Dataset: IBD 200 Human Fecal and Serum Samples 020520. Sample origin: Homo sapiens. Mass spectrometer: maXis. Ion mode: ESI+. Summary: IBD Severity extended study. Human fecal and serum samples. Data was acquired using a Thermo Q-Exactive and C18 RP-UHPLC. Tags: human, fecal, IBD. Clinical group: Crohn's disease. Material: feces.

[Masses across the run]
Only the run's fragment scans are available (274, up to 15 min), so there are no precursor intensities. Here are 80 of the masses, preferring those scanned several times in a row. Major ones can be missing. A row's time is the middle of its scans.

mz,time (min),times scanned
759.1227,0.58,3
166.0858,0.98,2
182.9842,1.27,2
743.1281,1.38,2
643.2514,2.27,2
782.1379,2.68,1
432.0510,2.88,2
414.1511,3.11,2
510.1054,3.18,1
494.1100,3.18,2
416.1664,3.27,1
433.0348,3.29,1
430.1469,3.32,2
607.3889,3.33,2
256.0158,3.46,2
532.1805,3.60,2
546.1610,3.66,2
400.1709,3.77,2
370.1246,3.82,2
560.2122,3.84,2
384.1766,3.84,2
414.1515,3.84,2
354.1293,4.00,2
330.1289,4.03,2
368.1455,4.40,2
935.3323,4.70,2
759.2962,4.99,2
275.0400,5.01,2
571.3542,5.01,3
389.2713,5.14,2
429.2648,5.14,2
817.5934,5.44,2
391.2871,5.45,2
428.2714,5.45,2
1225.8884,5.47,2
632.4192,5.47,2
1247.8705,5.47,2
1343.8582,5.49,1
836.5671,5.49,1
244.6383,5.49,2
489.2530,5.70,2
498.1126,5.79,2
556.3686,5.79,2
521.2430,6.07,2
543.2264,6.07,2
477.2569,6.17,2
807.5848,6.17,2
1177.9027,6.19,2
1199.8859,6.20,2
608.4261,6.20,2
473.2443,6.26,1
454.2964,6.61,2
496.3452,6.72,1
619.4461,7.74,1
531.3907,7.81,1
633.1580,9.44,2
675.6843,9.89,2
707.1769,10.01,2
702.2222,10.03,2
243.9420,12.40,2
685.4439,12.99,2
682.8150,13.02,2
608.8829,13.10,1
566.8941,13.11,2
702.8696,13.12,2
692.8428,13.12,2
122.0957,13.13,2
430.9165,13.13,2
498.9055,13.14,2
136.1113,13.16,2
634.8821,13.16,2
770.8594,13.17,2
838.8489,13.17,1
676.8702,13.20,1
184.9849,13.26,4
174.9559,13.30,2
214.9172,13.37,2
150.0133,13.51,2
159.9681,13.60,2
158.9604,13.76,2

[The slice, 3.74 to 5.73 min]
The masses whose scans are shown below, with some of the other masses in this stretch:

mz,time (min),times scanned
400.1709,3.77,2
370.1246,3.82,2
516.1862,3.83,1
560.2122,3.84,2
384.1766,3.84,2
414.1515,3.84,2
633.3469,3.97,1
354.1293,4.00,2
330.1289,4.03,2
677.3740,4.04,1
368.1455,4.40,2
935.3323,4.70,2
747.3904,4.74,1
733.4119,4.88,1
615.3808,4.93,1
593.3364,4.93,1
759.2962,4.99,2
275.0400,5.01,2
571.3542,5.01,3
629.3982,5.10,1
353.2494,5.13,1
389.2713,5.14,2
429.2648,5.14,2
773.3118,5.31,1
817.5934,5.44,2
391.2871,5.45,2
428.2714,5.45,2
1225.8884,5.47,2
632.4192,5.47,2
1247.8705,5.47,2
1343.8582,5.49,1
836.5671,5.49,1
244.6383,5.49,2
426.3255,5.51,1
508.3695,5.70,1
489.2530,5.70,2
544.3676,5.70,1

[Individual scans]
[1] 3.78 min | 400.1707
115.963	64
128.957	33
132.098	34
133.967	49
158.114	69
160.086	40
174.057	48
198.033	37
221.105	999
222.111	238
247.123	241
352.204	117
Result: Best structure, with high confidence: Quetiapine Sulfoxide, [O-][S+]1c2ccccc2N=C(N2CCN(CCOCCO)CC2)c2ccccc21 (C21H25N3O3S, [M+H]+). Class: Benzothiazepines.
Annotated peaks:
  160.086: C9H10N3+
  174.057: C7H12NO2S+
  221.105: C15H13N2+
Possible structures for C21H25N3O3S [M+H]+ (probability):
  Quetiapine Sulfoxide, [O-][S+]1c2ccccc2N=C(N2CCN(CCOCCO)CC2)c2ccccc21: 0.92
  other: 0.08

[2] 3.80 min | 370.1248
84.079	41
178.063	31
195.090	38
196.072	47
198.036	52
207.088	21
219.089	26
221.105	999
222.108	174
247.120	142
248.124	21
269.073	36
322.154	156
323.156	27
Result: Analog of Quetiapine Sulfoxide ([O-][S+]1c2ccccc2N=C(N2CCN(CCOCCO)CC2)c2ccccc21); mass difference -30.0470, -C2H6. So [M+H]+ of C19H19N3O3S. The link is tentative.
Annotated peaks:
  198.036: C12H8NS+
  219.089: C15H11N2+
  221.105: C15H13N2+
  247.120: C17H15N2+
  269.073: C15H13N2OS+
  322.154: C19H20N3O2+ (loss of OS)

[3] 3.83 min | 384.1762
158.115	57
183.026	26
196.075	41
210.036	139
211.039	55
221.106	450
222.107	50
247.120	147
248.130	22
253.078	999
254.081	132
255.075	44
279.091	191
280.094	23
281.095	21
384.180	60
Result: C21H25N3O2S, seen as [M+H]+. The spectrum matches Quetiapine, OCCOCCN1CCN(C2=Nc3ccccc3Sc3ccccc32)CC1 (MSI level 2).
Annotated peaks:
  158.115: C8H16NO2+
  183.026: C12H7S+
  210.036: C13H8NS+ from *C1=Nc2ccccc2Sc2ccccc21
  221.106: C15H13N2+
  247.120: C17H15N2+
  253.078: C15H13N2S+
  279.091: C17H15N2S+

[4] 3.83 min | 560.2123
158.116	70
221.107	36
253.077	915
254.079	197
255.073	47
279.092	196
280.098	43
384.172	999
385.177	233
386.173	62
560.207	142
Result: Ion C27H34N3O8S+, likely [M+H]+ of C27H33N3O8S; structure open.
Annotated peaks:
  158.116: C8H16NO2+
  255.073: C14H11N2O3+
  560.207: precursor
Possible structures for C27H33N3O8S [M+H]+ (probability):
  O=C(O)C1OC(OCCOCCN2CCN(C3=Nc4ccccc4Sc4ccccc43)CC2)C(O)C(O)C1O (in silico): 0.21
  other: 0.79

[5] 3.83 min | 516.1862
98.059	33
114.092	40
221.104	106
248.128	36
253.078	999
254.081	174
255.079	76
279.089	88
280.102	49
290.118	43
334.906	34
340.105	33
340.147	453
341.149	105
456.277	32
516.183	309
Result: Ion C25H30N3O7S+, likely [M+H]+ of C25H29N3O7S; structure open.
Annotated peaks:
  114.092: C6H12NO+
  221.104: C15H13N2+
Possible structures for C25H29N3O7S [M+H]+ (probability):
  O=C(O)C1OC(OCCN2CCN(C3=Nc4ccccc4Sc4ccccc43)CC2)C(O)C(O)C1O (in silico): 0.23
  other: 0.77

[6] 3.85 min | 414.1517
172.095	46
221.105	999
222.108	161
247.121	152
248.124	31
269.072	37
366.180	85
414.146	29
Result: Ion C21H24N3O4S+, likely [M+H]+ of C21H23N3O4S; structure open.
Annotated peaks:
  172.095: C8H14NO3+
  221.105: C15H13N2+
  247.121: C17H15N2+
  366.180: C21H24N3O3+ (loss of OS)
  414.146: precursor
Possible structures for C21H23N3O4S [M+H]+ (probability):
  O=C(O)COCCN1CCN(C2=Nc3ccccc3S(=O)c3ccccc32)CC1 (in silico): 0.20
  other: 0.80

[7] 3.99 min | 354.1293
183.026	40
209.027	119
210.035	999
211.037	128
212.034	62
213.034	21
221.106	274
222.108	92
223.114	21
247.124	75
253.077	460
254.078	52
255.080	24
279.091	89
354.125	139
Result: Ion C19H20N3O2S+, likely [M+H]+ of C19H19N3O2S; structure open.
Annotated peaks:
  210.035: C13H8NS+
  221.106: C15H13N2+
  253.077: C15H13N2S+
  279.091: C17H15N2S+ (loss of C2H5NO2)
  354.125: precursor
Possible structures for C19H19N3O2S [M+H]+ (probability):
  O=C(O)CN1CCN(C2=Nc3ccccc3Sc3ccccc32)CC1 (in silico): 0.21
  other: 0.79

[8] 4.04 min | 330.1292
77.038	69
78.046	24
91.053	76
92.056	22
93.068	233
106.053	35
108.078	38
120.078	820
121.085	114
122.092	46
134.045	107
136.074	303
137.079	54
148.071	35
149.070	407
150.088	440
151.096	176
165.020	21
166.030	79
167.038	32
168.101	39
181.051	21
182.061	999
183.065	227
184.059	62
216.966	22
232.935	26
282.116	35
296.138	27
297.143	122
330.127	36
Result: C17H19N3O2S, seen as [M+H]+. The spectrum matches Ufiprazole, COc1ccc2[nH]c(SCc3ncc(C)c(OC)c3C)nc2c1 (MSI level 2).
Annotated peaks:
  77.038: C6H5+ phenyl
  91.053: C7H7+
  93.068: C7H9+
  108.078: C7H10N+
  120.078: C8H10N+
  122.092: C3H12N3O2+
  136.074: C8H10NO+ from *c1ncc(C)c(OC)c1C
  149.070: C8H9N2O+ from *c1nc2cc(OC)ccc2[nH]1
  166.030: C8H8NOS+
  168.101: C9H14NO2+
  182.061: C9H12NOS+ from *SCc1ncc(C)c(OC)c1C
  296.138: C17H18N3O2+ (loss of H2S)
  330.127: precursor

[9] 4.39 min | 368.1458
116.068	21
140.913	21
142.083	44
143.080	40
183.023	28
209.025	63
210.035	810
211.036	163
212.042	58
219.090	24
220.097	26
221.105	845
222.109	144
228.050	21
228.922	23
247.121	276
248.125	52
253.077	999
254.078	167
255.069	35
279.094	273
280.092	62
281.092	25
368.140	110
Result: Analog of Quetiapine (OCCOCCN1CCN(C2=Nc3ccccc3Sc3ccccc32)CC1); mass difference -16.0313, -CH4. Formula C20H21N3O2S, [M+H]+. Treat the relationship as a lead only.
Annotated peaks:
  116.068: C5H10NO2+
  143.080: C6H11N2O2+
  183.023: C12H7S+
  210.035: C13H8NS+
  219.090: C15H11N2+
  221.105: C15H13N2+
  247.121: C17H15N2+
  253.077: C15H13N2S+
  279.094: C17H15N2S+ (loss of C3H7NO2)
  368.140: precursor

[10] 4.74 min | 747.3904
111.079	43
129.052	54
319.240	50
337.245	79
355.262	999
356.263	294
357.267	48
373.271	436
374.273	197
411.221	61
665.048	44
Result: Ion C36H59O16+, likely [M+H]+ of C36H58O16; structure open. Class: Steroids and steroid derivatives.
Annotated peaks:
  111.079: C7H11O+
  129.052: C6H9O3+
  319.240: C24H31+
  337.245: C24H33O+
  355.262: C24H35O2+
  373.271: C24H37O3+
  411.221: C18H35O10+
Possible structures for C36H58O16 [M+H]+ (probability):
  CC(CCC(=O)O)C1CCC2C3C(O)CC4CC(OC5OC(C(=O)O)C(OC6OC(CO)C(O)C(O)C6O)C(O)C5O)CCC4(C)C3CC(O)C12C (in silico): 0.09
  CC(CCC(=O)O)C1CCC2C3C(O)CC4CC(OC5OC(C(=O)O)C(O)C(OC6OC(CO)C(O)C(O)C6O)C5O)CCC4(C)C3CC(O)C12C (in silico): 0.07
  other: 0.84

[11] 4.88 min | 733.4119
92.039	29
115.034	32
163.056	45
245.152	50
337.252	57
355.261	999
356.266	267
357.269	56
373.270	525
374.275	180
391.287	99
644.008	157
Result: Ion C36H61O15+, likely [M+H]+ of C36H60O15; structure open.
Annotated peaks:
  245.152: C16H21O2+
  355.261: C24H35O2+
  373.270: C24H37O3+
Possible structures for C36H60O15 [M+H]+ (probability):
  CC(CCC(=O)O)C1CCC2C3C(O)CC4CC(OC5OC(CO)C(OC6OC(CO)C(O)C(O)C6O)C(O)C5O)CCC4(C)C3CC(O)C12C (in silico): 0.16
  CC(CCC(=O)O)C1CCC2C3C(OC4OC(CO)C(O)C(O)C4O)CC4CC(O)CCC4(C)C3CC(OC3OC(CO)C(O)C(O)C3O)C12C: 0.07
  CC(CCC(=O)O)C1CCC2C3C(O)CC4CC(OC5OC(CO)C(O)C(OC6OC(CO)C(O)C(O)C6O)C5O)CCC4(C)C3CC(O)C12C (in silico): 0.05
  other: 0.72

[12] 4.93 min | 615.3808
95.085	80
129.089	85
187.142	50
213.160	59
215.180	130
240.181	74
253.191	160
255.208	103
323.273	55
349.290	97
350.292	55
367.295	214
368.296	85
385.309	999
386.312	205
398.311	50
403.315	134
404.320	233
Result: Ion C32H55O11+, likely [M+H]+ of C32H54O11; structure open. Class: Steroids and steroid derivatives.
Annotated peaks:
  95.085: C7H11+
  129.089: C7H13O2+
  213.160: C16H21+
  215.180: C16H23+
  253.191: C19H25+
  255.208: C19H27+
  323.273: C24H35+
  349.290: C19H41O5+
  385.309: C26H41O2+
  403.315: C26H43O3+

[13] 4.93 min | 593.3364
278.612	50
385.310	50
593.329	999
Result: The ion is C30H50NaO10+. This ion alone may not settle the call.
Annotated peaks:
  385.310: C26H41O2+
  593.329: precursor

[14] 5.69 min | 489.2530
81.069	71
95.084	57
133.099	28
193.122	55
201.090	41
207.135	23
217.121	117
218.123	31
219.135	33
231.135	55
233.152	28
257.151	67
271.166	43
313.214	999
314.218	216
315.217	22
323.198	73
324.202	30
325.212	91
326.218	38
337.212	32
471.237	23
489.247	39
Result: Tentative composition C27H37O8+.
Annotated peaks:
  81.069: C6H9+
  95.084: C7H11+
  193.122: C12H17O2+
  201.090: C13H13O2+
  217.121: C14H17O2+
  231.135: C15H19O2+
  257.151: C17H21O2+
  271.166: C18H23O2+
  313.214: C21H29O2+
  323.198: C22H27O2+
  325.212: C22H29O2+
  489.247: precursor

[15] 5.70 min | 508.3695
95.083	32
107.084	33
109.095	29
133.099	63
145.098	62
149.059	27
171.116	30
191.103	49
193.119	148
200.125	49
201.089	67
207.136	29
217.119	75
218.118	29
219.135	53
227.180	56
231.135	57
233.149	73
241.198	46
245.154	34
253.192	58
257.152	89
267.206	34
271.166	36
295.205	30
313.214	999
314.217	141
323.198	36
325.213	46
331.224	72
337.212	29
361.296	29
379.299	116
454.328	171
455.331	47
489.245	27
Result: Tentative composition C29H50NO6+. This scan alone may not settle the call. Some main peaks are unassigned, so the spectrum may be mixed.

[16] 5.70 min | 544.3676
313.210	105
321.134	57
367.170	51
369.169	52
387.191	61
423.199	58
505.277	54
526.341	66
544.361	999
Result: The ion is C30H51NNaO6+. This ion alone may not settle the call.

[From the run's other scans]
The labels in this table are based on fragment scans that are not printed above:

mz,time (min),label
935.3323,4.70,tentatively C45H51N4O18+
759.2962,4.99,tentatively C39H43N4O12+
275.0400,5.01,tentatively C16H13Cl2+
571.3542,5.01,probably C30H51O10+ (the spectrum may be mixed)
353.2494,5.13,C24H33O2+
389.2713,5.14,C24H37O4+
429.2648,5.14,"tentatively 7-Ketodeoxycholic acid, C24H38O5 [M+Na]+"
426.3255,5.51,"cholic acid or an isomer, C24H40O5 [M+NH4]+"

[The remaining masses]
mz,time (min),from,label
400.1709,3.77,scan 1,"Quetiapine Sulfoxide, C21H25N3O3S [M+H]+"
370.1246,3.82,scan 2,probably C19H19N3O3S [M+H]+
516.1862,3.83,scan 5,probably C25H29N3O7S [M+H]+
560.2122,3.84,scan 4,probably C27H33N3O8S [M+H]+
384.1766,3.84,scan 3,"putatively Quetiapine, C21H25N3O2S [M+H]+"
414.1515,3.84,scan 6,probably C21H23N3O4S [M+H]+
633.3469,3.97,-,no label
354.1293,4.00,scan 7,probably C19H19N3O2S [M+H]+
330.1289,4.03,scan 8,"putatively Ufiprazole, C17H19N3O2S [M+H]+"
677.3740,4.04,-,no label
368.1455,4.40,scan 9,probably C20H21N3O2S [M+H]+
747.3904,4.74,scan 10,probably C36H58O16 [M+H]+
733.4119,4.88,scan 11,probably C36H60O15 [M+H]+
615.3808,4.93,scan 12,probably C32H54O11 [M+H]+
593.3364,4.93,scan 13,probably C30H50NaO10+
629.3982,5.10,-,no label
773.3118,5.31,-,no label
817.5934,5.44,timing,probably [2M+H]+ of the molecule that gives 426.3255 (cholic acid or an isomer)
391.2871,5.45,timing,probably [M+H-H2O]+ of the molecule that gives 426.3255 (cholic acid or an isomer)
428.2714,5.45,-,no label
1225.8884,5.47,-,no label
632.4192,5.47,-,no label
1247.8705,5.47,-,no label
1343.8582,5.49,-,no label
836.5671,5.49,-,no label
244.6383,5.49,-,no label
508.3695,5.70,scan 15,tentatively C29H50NO6+ (the spectrum may be mixed)
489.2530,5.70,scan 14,tentatively C27H37O8+
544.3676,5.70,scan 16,probably C30H51NNaO6+

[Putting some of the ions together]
- At 5.51 min, 3 masses probably come from one molecule, cholic acid or an isomer (C24H40O5): 426.3255 [M+NH4]+, 391.2871 [M+H-H2O]+ and 817.5934 [2M+H]+.